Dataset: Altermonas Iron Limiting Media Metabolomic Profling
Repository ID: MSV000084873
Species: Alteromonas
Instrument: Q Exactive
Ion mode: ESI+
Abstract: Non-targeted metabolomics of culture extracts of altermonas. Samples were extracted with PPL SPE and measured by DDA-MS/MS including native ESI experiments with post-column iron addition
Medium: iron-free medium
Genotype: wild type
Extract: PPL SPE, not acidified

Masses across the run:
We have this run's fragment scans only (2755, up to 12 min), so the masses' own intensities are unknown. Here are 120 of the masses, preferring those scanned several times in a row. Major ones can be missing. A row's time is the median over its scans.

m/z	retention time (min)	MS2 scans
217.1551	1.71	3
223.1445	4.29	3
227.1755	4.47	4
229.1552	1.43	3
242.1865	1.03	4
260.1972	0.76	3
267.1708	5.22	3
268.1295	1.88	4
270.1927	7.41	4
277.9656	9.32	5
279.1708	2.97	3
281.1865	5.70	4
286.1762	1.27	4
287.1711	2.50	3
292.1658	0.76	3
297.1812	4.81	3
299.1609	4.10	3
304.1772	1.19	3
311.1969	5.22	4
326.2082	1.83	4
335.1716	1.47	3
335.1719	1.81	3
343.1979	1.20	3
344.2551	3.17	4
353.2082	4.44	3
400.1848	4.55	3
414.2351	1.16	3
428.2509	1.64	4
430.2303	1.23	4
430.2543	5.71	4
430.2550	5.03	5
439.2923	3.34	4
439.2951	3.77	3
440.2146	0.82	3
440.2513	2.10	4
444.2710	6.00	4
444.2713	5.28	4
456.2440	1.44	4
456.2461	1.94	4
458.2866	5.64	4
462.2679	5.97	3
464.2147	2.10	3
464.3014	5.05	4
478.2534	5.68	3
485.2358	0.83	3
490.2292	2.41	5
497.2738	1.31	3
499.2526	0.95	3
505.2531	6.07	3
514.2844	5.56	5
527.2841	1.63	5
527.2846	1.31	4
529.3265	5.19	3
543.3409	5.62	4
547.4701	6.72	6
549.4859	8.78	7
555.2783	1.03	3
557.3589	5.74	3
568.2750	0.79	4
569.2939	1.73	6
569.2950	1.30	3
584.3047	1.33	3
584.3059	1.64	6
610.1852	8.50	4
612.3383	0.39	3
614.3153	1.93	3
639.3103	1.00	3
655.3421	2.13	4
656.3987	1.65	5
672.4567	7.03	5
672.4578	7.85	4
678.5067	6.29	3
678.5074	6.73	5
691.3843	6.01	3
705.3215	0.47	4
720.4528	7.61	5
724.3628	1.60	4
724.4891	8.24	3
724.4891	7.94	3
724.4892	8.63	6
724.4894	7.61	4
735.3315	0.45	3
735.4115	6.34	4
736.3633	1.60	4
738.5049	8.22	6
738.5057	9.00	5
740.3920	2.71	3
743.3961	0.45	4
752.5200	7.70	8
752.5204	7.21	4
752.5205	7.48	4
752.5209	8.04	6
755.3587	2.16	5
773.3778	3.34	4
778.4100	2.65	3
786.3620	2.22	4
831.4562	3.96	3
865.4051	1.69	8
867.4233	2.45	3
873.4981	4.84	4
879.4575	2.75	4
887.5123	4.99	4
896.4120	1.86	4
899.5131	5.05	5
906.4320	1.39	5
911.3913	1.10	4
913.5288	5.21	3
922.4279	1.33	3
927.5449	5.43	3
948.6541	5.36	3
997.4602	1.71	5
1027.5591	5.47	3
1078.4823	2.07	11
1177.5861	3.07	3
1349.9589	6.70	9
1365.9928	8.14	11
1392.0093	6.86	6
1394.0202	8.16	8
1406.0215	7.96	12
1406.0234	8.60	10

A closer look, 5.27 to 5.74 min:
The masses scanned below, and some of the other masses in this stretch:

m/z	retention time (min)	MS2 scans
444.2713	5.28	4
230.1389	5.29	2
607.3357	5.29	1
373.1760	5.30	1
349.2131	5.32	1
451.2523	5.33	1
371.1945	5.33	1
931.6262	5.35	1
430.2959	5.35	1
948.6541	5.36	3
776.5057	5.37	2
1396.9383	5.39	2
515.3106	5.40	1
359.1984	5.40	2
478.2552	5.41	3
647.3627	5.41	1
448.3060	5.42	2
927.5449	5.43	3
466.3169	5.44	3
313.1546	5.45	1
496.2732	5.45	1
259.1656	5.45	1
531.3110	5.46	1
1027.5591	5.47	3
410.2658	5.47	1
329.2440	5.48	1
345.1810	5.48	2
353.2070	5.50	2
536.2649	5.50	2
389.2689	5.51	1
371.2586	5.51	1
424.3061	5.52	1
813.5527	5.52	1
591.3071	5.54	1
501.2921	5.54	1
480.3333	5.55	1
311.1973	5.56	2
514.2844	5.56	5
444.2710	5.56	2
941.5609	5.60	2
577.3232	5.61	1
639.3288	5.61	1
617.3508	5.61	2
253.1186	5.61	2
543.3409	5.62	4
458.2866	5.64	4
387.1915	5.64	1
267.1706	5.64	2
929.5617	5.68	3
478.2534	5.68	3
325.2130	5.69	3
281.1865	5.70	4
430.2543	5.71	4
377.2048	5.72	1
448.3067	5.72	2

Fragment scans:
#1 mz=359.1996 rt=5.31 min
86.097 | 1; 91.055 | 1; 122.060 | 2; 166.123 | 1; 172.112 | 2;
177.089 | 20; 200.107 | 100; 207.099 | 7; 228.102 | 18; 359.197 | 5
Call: Ion formula probably C20H27N2O4+.
Fragment ions: m/z 359.197 precursor; m/z 228.102 C14H14NO2+; m/z 200.107 C13H14NO+

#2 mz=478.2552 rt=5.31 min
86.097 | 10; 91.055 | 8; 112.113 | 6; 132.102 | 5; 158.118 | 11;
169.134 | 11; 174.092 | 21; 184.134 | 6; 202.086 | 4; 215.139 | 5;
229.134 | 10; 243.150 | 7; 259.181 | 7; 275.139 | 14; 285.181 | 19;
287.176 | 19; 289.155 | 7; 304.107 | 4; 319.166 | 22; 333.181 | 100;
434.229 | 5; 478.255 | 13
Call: Ion formula probably C24H36N3O7+.
Fragment ions: m/z 478.255 precursor; m/z 434.229 C22H32N3O6+; m/z 333.181 C18H25N2O4+; m/z 319.166 C17H23N2O4+; m/z 289.155 C16H21N2O3+; m/z 287.176 C17H23N2O2+; m/z 285.181 C14H25N2O4+; m/z 275.139 C15H19N2O3+; m/z 259.181 C16H23N2O+; m/z 243.150 C15H19N2O+; m/z 229.134 C14H17N2O+; m/z 215.139 C10H19N2O3+; m/z 202.086 C12H12NO2+; m/z 184.134 C10H18NO2+; m/z 174.092 C11H12NO+; m/z 169.134 C9H17N2O+; m/z 158.118 C8H16NO2+; m/z 132.102 C6H14NO2+; m/z 112.113 C7H14N+; m/z 91.055 C7H7+; m/z 86.097 C5H12N+

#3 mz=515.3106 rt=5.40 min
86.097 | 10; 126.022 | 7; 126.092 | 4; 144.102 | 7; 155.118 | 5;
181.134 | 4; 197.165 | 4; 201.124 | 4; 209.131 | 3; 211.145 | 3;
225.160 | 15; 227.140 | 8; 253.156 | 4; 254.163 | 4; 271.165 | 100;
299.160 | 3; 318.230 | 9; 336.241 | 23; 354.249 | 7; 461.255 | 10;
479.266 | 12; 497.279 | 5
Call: Small ions: 155.118 C8H15N2O+, 144.102 C7H14NO2+, 86.097 C5H12N+. No formula scored well. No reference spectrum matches.

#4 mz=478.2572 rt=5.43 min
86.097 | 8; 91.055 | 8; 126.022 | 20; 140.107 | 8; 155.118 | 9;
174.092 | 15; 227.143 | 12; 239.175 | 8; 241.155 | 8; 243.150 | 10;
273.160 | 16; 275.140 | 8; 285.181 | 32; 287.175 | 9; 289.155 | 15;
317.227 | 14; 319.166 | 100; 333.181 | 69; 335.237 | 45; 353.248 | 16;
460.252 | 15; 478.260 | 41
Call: Ion C24H36N3O7+, likely [M+H]+ of C24H35N3O7; structure open. Likely class: Carboxylic acids and derivatives. This scan alone may not settle the call.
Fragment ions: m/z 478.260 precursor; m/z 353.248 C22H31N3O+•; m/z 335.237 C22H29N3+•; m/z 333.181 C18H25N2O4+; m/z 319.166 C17H23N2O4+; m/z 289.155 C16H21N2O3+; m/z 287.175 C17H23N2O2+; m/z 285.181 C14H25N2O4+; m/z 275.140 C15H19N2O3+; m/z 273.160 C16H21N2O2+; m/z 243.150 C15H19N2O+; m/z 241.155 C12H21N2O3+; m/z 239.175 C13H23N2O2+; m/z 227.143 C16H19O+; m/z 174.092 C11H12NO+; m/z 155.118 C8H15N2O+; m/z 140.107 C8H14NO+; m/z 91.055 C7H7+; m/z 86.097 C5H12N+

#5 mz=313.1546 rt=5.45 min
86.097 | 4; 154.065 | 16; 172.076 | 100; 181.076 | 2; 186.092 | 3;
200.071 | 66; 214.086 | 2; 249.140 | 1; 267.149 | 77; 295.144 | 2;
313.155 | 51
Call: Ion C18H21N2O3+, likely [M+H]+ of C18H20N2O3; structure open. Likely class: Carboxylic acids and derivatives.
Fragment ions: m/z 313.155 precursor; m/z 267.149 C17H19N2O+; m/z 200.071 C12H10NO2+; m/z 172.076 C11H10NO+; m/z 154.065 C11H8N+; m/z 86.097 C5H12N+

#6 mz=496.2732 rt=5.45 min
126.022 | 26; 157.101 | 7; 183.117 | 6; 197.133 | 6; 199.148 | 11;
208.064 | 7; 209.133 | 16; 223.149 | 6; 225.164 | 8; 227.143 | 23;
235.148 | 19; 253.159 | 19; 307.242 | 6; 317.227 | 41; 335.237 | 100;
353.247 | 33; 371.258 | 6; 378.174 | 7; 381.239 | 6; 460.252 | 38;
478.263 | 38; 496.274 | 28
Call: Composition C26H42NO6S+; not identified further. Likely class: Steroids and steroid derivatives. Possibly formed in the source.
Fragment ions: m/z 496.274 precursor; m/z 478.263 C26H40NO5S+; m/z 460.252 C26H38NO4S+; m/z 378.174 C20H28NO4S+; m/z 371.258 C24H35O3+; m/z 353.247 C24H33O2+; m/z 335.237 C24H31O+; m/z 317.227 C24H29+; m/z 307.242 C23H31+; m/z 253.159 C18H21O+; m/z 235.148 C18H19+; m/z 227.143 C16H19O+; m/z 225.164 C17H21+; m/z 223.149 C17H19+; m/z 209.133 C16H17+; m/z 208.064 C7H14NO4S+; m/z 199.148 C15H19+; m/z 197.133 C15H17+; m/z 183.117 C14H15+; m/z 157.101 C12H13+; m/z 126.022 C2H8NO3S+

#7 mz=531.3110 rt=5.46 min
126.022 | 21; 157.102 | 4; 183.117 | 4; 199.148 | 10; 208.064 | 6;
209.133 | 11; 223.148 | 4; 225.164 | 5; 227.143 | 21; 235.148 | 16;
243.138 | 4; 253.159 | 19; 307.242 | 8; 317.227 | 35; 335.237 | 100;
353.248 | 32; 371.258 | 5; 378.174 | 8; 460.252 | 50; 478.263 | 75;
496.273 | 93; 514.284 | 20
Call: Ion C26H47N2O7S+, likely [M+NH4]+ of C26H43NO7S; structure open. Likely class: Steroids and steroid derivatives.
Candidates for C26H43NO7S [M+NH4]+, with the chance of each: 7-oxo-taurodeoxycholate, CC(CCC(=O)NCCS(=O)(=O)O)C1CCC2C3C(=O)CC4CC(O)CCC4(C)C3CC(O)C12C, p=44%; something else, p=56%
Fragment ions: m/z 514.284 C26H44NO7S+; m/z 496.273 C26H42NO6S+; m/z 478.263 C26H40NO5S+; m/z 460.252 C26H38NO4S+; m/z 371.258 C24H35O3+; m/z 243.138 C16H19O2+; m/z 227.143 C16H19O+; m/z 225.164 C17H21+; m/z 208.064 C7H14NO4S+; m/z 199.148 C15H19+; m/z 183.117 C14H15+; m/z 126.022 C2H8NO3S+

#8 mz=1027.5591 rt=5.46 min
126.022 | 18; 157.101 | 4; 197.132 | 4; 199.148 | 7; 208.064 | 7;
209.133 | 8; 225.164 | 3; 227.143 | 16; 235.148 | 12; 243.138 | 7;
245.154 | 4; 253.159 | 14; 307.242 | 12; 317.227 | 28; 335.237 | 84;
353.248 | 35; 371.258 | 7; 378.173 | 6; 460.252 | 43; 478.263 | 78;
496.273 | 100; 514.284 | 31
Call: Comes out with scan 7, and the two masses fit one molecule, C26H43NO7S, as [M+NH4]+ there and [2M+H]+ here. The ion is then C52H87N2O14S2+.
Fragment ions: m/z 514.284 C26H44NO7S+; m/z 496.273 C26H42NO6S+; m/z 478.263 C26H40NO5S+; m/z 460.252 C26H38NO4S+; m/z 378.173 C20H28NO4S+; m/z 371.258 C24H35O3+; m/z 243.138 C16H19O2+; m/z 227.143 C16H19O+; m/z 208.064 C7H14NO4S+; m/z 199.148 C15H19+; m/z 126.022 C2H8NO3S+

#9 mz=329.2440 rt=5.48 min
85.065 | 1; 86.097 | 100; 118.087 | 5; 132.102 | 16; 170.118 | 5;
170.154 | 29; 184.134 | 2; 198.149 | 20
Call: Ion C17H33N2O4+, likely [M+H]+ of C17H32N2O4; structure open. Likely class: Carboxylic acids and derivatives.
Fragment ions: m/z 198.149 C11H20NO2+; m/z 170.154 C10H20NO+; m/z 170.118 C9H16NO2+; m/z 132.102 C6H14NO2+; m/z 118.087 C5H12NO2+; m/z 86.097 C5H12N+

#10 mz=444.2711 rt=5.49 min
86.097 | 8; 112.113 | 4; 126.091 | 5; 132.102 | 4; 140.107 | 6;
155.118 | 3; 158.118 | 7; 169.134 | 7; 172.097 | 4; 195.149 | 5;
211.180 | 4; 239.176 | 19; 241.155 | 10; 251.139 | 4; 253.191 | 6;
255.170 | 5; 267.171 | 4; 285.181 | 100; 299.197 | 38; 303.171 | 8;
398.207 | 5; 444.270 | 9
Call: Ion C21H38N3O7+, likely [M+H]+ of C21H37N3O7; structure open. Likely class: Carboxylic acids and derivatives.
Fragment ions: m/z 444.270 precursor; m/z 299.197 C15H27N2O4+; m/z 285.181 C14H25N2O4+; m/z 255.170 C13H23N2O3+; m/z 253.191 C14H25N2O2+; m/z 251.139 C13H19N2O3+; m/z 241.155 C12H21N2O3+; m/z 239.176 C13H23N2O2+; m/z 195.149 C11H19N2O+; m/z 169.134 C9H17N2O+; m/z 158.118 C8H16NO2+; m/z 140.107 C8H14NO+; m/z 126.091 C7H12NO+; m/z 112.113 C7H14N+; m/z 86.097 C5H12N+

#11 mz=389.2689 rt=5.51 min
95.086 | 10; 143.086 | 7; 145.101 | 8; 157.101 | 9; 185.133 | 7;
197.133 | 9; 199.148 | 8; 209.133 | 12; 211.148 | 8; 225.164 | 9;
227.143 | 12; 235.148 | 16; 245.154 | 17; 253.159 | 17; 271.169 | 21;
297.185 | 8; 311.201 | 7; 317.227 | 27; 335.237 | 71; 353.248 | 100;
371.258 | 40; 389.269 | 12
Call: Composition C24H37O4+; not identified further. Likely class: Steroids and steroid derivatives.
Fragment ions: m/z 389.269 precursor; m/z 371.258 C24H35O3+; m/z 353.248 C24H33O2+; m/z 335.237 C24H31O+; m/z 317.227 C24H29+; m/z 311.201 C21H27O2+; m/z 271.169 C18H23O2+; m/z 245.154 C16H21O2+; m/z 227.143 C16H19O+; m/z 225.164 C17H21+; m/z 211.148 C16H19+; m/z 209.133 C16H17+; m/z 199.148 C15H19+; m/z 197.133 C15H17+; m/z 185.133 C14H17+; m/z 157.101 C12H13+; m/z 145.101 C11H13+; m/z 143.086 C11H11+; m/z 95.086 C7H11+

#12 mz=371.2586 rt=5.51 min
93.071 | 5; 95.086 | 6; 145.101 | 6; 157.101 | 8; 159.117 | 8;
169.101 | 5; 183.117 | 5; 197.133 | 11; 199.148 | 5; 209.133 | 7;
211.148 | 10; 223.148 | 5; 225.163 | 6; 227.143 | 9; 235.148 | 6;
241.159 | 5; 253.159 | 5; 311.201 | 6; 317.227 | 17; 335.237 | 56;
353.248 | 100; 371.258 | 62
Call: Composition C24H35O3+; not identified further. Likely class: Steroids and steroid derivatives.
Fragment ions: m/z 371.258 precursor; m/z 353.248 C24H33O2+; m/z 335.237 C24H31O+; m/z 317.227 C24H29+; m/z 311.201 C21H27O2+; m/z 253.159 C18H21O+; m/z 241.159 C17H21O+; m/z 227.143 C16H19O+; m/z 225.163 C17H21+; m/z 223.148 C17H19+; m/z 211.148 C16H19+; m/z 209.133 C16H17+; m/z 199.148 C15H19+; m/z 197.133 C15H17+; m/z 183.117 C14H15+; m/z 169.101 C13H13+; m/z 159.117 C12H15+; m/z 157.101 C12H13+; m/z 145.101 C11H13+; m/z 95.086 C7H11+; m/z 93.071 C7H9+

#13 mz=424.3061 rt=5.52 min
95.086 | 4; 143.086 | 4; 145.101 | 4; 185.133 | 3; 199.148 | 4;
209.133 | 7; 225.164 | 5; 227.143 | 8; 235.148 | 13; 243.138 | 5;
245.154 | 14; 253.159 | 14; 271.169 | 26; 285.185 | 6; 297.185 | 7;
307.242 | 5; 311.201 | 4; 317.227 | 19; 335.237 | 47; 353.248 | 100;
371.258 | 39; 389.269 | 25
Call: [M+NH4]+ of C24H38O5; best candidate, uncertain: 7-Ketodeoxycholic acid, CC(CCC(=O)O)C1CCC2C3C(=O)CC4CC(O)CCC4(C)C3CC(O)C12C. Likely class: Steroids and steroid derivatives.
Candidates for C24H38O5 [M+NH4]+, with the chance of each: 7-Ketodeoxycholic acid, CC(CCC(=O)O)C1CCC2C3C(=O)CC4CC(O)CCC4(C)C3CC(O)C12C, p=66%; something else, p=34%
Fragment ions: m/z 389.269 C24H37O4+; m/z 371.258 C24H35O3+; m/z 353.248 C24H33O2+; m/z 335.237 C24H31O+; m/z 311.201 C21H27O2+; m/z 307.242 C23H31+; m/z 227.143 C16H19O+; m/z 225.164 C17H21+; m/z 209.133 C16H17+; m/z 145.101 C11H13+

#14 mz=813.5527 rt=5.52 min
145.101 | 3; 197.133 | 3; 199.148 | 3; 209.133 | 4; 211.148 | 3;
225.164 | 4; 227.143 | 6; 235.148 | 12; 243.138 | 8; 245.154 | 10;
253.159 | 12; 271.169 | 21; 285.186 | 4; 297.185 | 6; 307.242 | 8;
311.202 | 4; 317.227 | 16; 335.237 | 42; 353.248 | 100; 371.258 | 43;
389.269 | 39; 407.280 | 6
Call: Appears at about the same time as scan 13, and the two masses fit one molecule, C24H38O5, as [M+NH4]+ there and [2M+H]+ here. The ion is then C48H77O10+.
Fragment ions: m/z 407.280 C24H39O5+; m/z 389.269 C24H37O4+; m/z 371.258 C24H35O3+; m/z 353.248 C24H33O2+; m/z 335.237 C24H31O+; m/z 317.227 C24H29+; m/z 311.202 C21H27O2+; m/z 307.242 C23H31+; m/z 297.185 C20H25O2+; m/z 285.186 C19H25O2+; m/z 271.169 C18H23O2+; m/z 253.159 C18H21O+; m/z 245.154 C16H21O2+; m/z 243.138 C16H19O2+; m/z 235.148 C18H19+; m/z 227.143 C16H19O+; m/z 209.133 C16H17+

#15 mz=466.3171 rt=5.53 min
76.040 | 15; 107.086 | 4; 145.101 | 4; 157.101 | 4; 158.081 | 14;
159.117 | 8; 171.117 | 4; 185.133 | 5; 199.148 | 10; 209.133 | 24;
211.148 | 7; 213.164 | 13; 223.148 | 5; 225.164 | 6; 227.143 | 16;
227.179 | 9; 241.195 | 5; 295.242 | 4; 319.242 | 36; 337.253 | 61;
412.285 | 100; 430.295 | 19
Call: Putatively glycocholic acid (C26H43NO6, [M+H]+): CC(CCC(=O)NCC(=O)O)C1CCC2C3C(O)CC4CC(O)CCC4(C)C3CC(O)C12C. Belongs to Lipids and lipid-like molecules > Steroids and steroid derivatives.
Fragment ions: m/z 430.295 C26H40NO4+; m/z 412.285 C26H38NO3+; m/z 337.253 C24H33O+; m/z 319.242 C24H31+; m/z 241.195 C18H25+; m/z 227.143 C16H19O+; m/z 225.164 C17H21+; m/z 223.148 C17H19+; m/z 213.164 C16H21+; m/z 211.148 C16H19+; m/z 209.133 C16H17+; m/z 199.148 C15H19+; m/z 185.133 C14H17+; m/z 171.117 C13H15+; m/z 159.117 C12H15+; m/z 158.081 C7H12NO3+ (piece *C(C)CCC(=O)NCC(=O)O); m/z 157.101 C12H13+; m/z 145.101 C11H13+; m/z 107.086 C8H11+; m/z 76.040 C2H6NO2+

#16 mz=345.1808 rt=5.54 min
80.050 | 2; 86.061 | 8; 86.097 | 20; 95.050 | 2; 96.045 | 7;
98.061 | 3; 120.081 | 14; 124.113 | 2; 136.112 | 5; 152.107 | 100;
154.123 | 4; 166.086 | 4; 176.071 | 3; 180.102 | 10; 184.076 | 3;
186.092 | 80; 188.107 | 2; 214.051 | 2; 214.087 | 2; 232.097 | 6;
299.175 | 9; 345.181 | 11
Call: Ion C19H25N2O4+, likely [M+H]+ of C19H24N2O4; structure open. Likely class: Carboxylic acids and derivatives.
Fragment ions: m/z 345.181 precursor; m/z 299.175 C18H23N2O2+; m/z 232.097 C13H14NO3+; m/z 186.092 C12H12NO+; m/z 180.102 C10H14NO2+; m/z 152.107 C9H14NO+; m/z 136.112 C9H14N+; m/z 120.081 C8H10N+; m/z 96.045 C5H6NO+; m/z 86.097 C5H12N+; m/z 86.061 C4H8NO+

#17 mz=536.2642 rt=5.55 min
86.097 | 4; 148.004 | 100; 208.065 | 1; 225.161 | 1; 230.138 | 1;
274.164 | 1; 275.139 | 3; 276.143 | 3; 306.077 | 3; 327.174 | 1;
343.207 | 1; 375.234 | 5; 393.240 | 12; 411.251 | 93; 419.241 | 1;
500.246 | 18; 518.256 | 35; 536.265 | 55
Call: Comes out with scan 7, and the two masses fit one molecule, C26H43NO7S, as [M+NH4]+ there and [M+Na]+ here. [M+Na]+ of C26H43NO7S; probably CC(CCC(=O)NCCS(=O)(=O)O)C1CCC2C3C(O)CC4CC(=O)CCC4(C)C3CC(O)C12C or a near isomer. Likely class: Steroids and steroid derivatives.
Candidates for C26H43NO7S [M+Na]+, with the chance of each: CC(CCC(=O)NCCS(=O)(=O)O)C1CCC2C3C(O)CC4CC(=O)CCC4(C)C3CC(O)C12C, p=29%; something else, p=71%
Fragment ions: m/z 536.265 precursor; m/z 518.256 C26H41NNaO6S+; m/z 411.251 C24H36NaO4+; m/z 375.234 C21H36NaO2S+; m/z 86.097 C5H12N+

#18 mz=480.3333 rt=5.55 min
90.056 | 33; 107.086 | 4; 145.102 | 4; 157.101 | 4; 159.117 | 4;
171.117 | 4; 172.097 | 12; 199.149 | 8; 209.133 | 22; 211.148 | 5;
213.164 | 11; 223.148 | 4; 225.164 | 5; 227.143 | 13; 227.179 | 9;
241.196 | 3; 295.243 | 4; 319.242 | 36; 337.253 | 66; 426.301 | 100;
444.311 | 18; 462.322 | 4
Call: [M+H]+, C27H45NO6, CC(NC(=O)CCC(C)C1CCC2C3C(O)CC4CC(O)CCC4(C)C3CC(O)C12C)C(=O)O, Ala-CA [level 2].
Fragment ions: m/z 462.322 C27H44NO5+; m/z 444.311 C27H42NO4+; m/z 426.301 C27H40NO3+; m/z 337.253 C24H33O+; m/z 319.242 C24H31+; m/z 241.196 C18H25+; m/z 227.179 C17H23+; m/z 227.143 C16H19O+; m/z 225.164 C17H21+; m/z 223.148 C17H19+; m/z 213.164 C16H21+; m/z 211.148 C16H19+; m/z 209.133 C16H17+; m/z 199.149 C15H19+; m/z 172.097 C8H14NO3+ (piece *C(C)CCC(=O)NC(C)C(=O)O); m/z 171.117 C13H15+; m/z 159.117 C12H15+; m/z 157.101 C12H13+; m/z 145.102 C11H13+; m/z 107.086 C8H11+; m/z 90.056 C3H8NO2+

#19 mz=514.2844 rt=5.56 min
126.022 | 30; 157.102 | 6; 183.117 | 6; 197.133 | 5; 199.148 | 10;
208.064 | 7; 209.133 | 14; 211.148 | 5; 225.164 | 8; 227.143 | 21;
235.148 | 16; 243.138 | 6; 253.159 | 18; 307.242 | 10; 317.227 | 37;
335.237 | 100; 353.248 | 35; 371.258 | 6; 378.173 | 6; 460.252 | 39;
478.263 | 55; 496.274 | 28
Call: Comes out with scan 17, and the two masses fit one molecule, C26H43NO7S, as [M+Na]+ there and [M+H]+ here. The ion is then C26H44NO7S+.
Fragment ions: m/z 496.274 C26H42NO6S+; m/z 478.263 C26H40NO5S+; m/z 460.252 C26H38NO4S+; m/z 371.258 C24H35O3+; m/z 353.248 C24H33O2+; m/z 335.237 C24H31O+; m/z 317.227 C24H29+; m/z 307.242 C23H31+; m/z 253.159 C18H21O+; m/z 243.138 C16H19O2+; m/z 235.148 C18H19+; m/z 227.143 C16H19O+; m/z 225.164 C17H21+; m/z 211.148 C16H19+; m/z 209.133 C16H17+; m/z 208.064 C7H14NO4S+; m/z 199.148 C15H19+; m/z 197.133 C15H17+; m/z 183.117 C14H15+; m/z 157.102 C12H13+; m/z 126.022 C2H8NO3S+

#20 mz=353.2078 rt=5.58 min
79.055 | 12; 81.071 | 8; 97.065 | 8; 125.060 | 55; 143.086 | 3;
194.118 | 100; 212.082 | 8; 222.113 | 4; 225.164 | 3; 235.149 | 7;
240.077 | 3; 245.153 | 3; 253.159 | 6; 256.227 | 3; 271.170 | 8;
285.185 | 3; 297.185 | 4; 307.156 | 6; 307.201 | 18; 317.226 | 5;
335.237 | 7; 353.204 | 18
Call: Ion C18H29N2O5+, likely [M+H]+ of C18H28N2O5; structure open. Likely class: Carboxylic acids and derivatives.
Fragment ions: m/z 353.204 precursor; m/z 307.201 C17H27N2O3+; m/z 307.156 C17H23O5+; m/z 222.113 C12H16NO3+; m/z 194.118 C11H16NO2+; m/z 125.060 C7H9O2+; m/z 97.065 C6H9O+; m/z 81.071 C6H9+; m/z 79.055 C6H7+

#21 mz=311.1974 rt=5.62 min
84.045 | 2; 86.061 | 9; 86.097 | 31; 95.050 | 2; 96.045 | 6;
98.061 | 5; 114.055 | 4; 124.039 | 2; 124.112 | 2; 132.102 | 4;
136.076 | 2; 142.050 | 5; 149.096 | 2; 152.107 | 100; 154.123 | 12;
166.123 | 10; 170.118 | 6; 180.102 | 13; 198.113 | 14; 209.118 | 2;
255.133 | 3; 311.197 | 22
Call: Composition C16H27N2O4+; not identified further. Likely class: Carboxylic acids and derivatives.
Fragment ions: m/z 311.197 precursor; m/z 198.113 C10H16NO3+; m/z 180.102 C10H14NO2+; m/z 170.118 C9H16NO2+; m/z 166.123 C10H16NO+; m/z 154.123 C9H16NO+; m/z 152.107 C9H14NO+; m/z 142.050 C6H8NO3+; m/z 132.102 C6H14NO2+; m/z 98.061 C5H8NO+; m/z 96.045 C5H6NO+; m/z 86.097 C5H12N+; m/z 86.061 C4H8NO+

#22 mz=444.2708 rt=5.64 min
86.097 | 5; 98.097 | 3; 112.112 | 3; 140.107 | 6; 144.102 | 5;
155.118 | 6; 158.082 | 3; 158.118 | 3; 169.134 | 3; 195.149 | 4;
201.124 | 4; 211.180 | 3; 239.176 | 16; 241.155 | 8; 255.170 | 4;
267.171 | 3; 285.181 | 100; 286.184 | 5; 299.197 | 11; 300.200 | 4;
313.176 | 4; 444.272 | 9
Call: Ion C21H38N3O7+, likely [M+H]+ of C21H37N3O7; structure open. Likely class: Carboxylic acids and derivatives.
Fragment ions: m/z 444.272 precursor; m/z 299.197 C15H27N2O4+; m/z 285.181 C14H25N2O4+; m/z 241.155 C12H21N2O3+; m/z 239.176 C13H23N2O2+; m/z 195.149 C11H19N2O+; m/z 155.118 C8H15N2O+; m/z 144.102 C7H14NO2+; m/z 140.107 C8H14NO+; m/z 86.097 C5H12N+

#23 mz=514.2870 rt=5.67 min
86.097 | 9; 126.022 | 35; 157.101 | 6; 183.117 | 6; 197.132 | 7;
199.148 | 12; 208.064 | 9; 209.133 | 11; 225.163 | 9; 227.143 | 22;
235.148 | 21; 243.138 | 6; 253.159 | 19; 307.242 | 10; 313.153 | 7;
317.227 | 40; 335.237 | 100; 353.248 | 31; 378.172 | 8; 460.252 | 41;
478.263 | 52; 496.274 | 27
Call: Appears at about the same time as scan 17, and the two masses fit one molecule, C26H43NO7S, as [M+Na]+ there and [M+H]+ here. Without that clue: Small ions: 157.101 C12H13+, 86.097 C5H12N+. No formula scored well. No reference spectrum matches.

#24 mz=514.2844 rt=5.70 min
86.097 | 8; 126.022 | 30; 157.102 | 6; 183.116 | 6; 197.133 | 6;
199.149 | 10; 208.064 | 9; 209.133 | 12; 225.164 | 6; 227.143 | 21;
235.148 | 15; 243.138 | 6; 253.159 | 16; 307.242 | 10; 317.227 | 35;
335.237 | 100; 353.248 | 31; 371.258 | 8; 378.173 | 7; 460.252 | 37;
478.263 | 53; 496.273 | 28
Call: Elutes with scan 17, and the two masses fit one molecule, C26H43NO7S, as [M+Na]+ there and [M+H]+ here. From this scan alone: [M+H]+ of C26H43NO7S; best candidate, uncertain: 7-oxo-taurodeoxycholate, CC(CCC(=O)NCCS(=O)(=O)O)C1CCC2C3C(=O)CC4CC(O)CCC4(C)C3CC(O)C12C. Likely class: Steroids and steroid derivatives.
Candidates for C26H43NO7S [M+H]+, with the chance of each: 7-oxo-taurodeoxycholate, CC(CCC(=O)NCCS(=O)(=O)O)C1CCC2C3C(=O)CC4CC(O)CCC4(C)C3CC(O)C12C, p=54%; something else, p=46%
Fragment ions: m/z 496.273 C26H42NO6S+; m/z 478.263 C26H40NO5S+; m/z 460.252 C26H38NO4S+; m/z 371.258 C24H35O3+; m/z 353.248 C24H33O2+; m/z 335.237 C24H31O+; m/z 317.227 C24H29+; m/z 307.242 C23H31+; m/z 253.159 C18H21O+; m/z 243.138 C16H19O2+; m/z 235.148 C18H19+; m/z 227.143 C16H19O+; m/z 225.164 C17H21+; m/z 209.133 C16H17+; m/z 208.064 C7H14NO4S+; m/z 199.149 C15H19+; m/z 197.133 C15H17+; m/z 183.116 C14H15+; m/z 157.102 C12H13+; m/z 126.022 C2H8NO3S+; m/z 86.097 C5H12N+

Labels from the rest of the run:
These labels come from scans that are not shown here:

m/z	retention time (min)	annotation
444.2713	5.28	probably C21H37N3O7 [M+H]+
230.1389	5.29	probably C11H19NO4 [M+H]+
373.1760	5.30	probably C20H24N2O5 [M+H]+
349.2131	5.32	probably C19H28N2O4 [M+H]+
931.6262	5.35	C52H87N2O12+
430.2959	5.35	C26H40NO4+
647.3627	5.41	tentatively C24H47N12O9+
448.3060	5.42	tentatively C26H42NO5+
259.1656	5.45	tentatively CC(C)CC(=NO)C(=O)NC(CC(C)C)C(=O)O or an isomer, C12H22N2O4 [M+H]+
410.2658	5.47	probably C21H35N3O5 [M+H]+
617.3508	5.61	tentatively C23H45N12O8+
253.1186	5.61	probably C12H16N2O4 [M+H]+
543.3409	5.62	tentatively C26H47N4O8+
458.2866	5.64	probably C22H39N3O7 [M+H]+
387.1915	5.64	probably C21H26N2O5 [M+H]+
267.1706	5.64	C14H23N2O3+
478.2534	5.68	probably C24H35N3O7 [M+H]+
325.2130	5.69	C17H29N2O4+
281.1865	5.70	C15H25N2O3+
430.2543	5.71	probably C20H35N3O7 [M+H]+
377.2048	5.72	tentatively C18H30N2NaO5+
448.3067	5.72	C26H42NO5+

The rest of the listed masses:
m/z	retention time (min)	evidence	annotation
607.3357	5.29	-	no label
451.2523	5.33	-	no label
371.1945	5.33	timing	probably [M+Na]+ of the molecule that gives 349.2131 (C19H28N2O4)
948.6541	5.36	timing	probably [2M+NH4]+ of the molecule that gives 466.3169 (putatively glycocholic acid)
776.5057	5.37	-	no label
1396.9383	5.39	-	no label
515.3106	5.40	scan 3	no label
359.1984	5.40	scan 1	tentatively C20H27N2O4+
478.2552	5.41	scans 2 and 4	probably C24H35N3O7 [M+H]+
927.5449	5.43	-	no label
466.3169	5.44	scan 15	putatively glycocholic acid, C26H43NO6 [M+H]+
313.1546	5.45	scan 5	probably C18H20N2O3 [M+H]+
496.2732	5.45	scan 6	C26H42NO6S+
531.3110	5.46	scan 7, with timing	probably [M+NH4]+ of the molecule that gives 536.2649 (C26H43NO7S)
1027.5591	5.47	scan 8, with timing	probably [2M+H]+ of the molecule that gives 536.2649 (C26H43NO7S)
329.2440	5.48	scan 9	probably C17H32N2O4 [M+H]+
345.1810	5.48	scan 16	probably C19H24N2O4 [M+H]+
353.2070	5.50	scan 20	probably C18H28N2O5 [M+H]+
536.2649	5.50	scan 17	likely CC(CCC(=O)NCCS(=O)(=O)O)C1CCC2C3C(O)CC4CC(=O)CCC4(C)C3CC(O)C12C or an isomer, C26H43NO7S [M+Na]+
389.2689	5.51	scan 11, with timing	probably [M+H-H2O]+ of the molecule that gives 424.3061 (tentatively 7-Ketodeoxycholic acid)
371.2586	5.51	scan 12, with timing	probably [M+H-2H2O]+ of the molecule that gives 424.3061 (tentatively 7-Ketodeoxycholic acid)
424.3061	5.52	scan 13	tentatively 7-Ketodeoxycholic acid, C24H38O5 [M+NH4]+
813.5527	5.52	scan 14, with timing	probably [2M+H]+ of the molecule that gives 424.3061 (tentatively 7-Ketodeoxycholic acid)
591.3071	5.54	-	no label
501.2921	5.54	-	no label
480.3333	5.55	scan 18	putatively Ala-CA, C27H45NO6 [M+H]+
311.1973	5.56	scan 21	C16H27N2O4+
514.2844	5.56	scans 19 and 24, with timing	tentatively 7-oxo-taurodeoxycholate, C26H43NO7S [M+H]+, though it may just be [M+H]+ of the molecule that gives 536.2649 (C26H43NO7S)
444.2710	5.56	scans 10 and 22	probably C21H37N3O7 [M+H]+
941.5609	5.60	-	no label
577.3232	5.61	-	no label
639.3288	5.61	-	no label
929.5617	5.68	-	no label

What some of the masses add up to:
- At 5.32 min, 2 masses probably come from one molecule, C19H28N2O4: 349.2131 [M+H]+ and 371.1945 [M+Na]+.
- At 5.44 min, 2 masses probably come from one molecule, putatively glycocholic acid (C26H43NO6): 466.3169 [M+H]+ and 948.6541 [2M+NH4]+.
- At 5.50 min, 3 masses probably come from one molecule, likely CC(CCC(=O)NCCS(=O)(=O)O)C1CCC2C3C(O)CC4CC(=O)CCC4(C)C3CC(O)C12C or an isomer (C26H43NO7S): 536.2649 [M+Na]+, 531.3110 [M+NH4]+ and 1027.5591 [2M+H]+.
- At 5.52 min, 4 masses probably come from one molecule, tentatively 7-Ketodeoxycholic acid (C24H38O5): 424.3061 [M+NH4]+, 389.2689 [M+H-H2O]+, 371.2586 [M+H-2H2O]+ and 813.5527 [2M+H]+.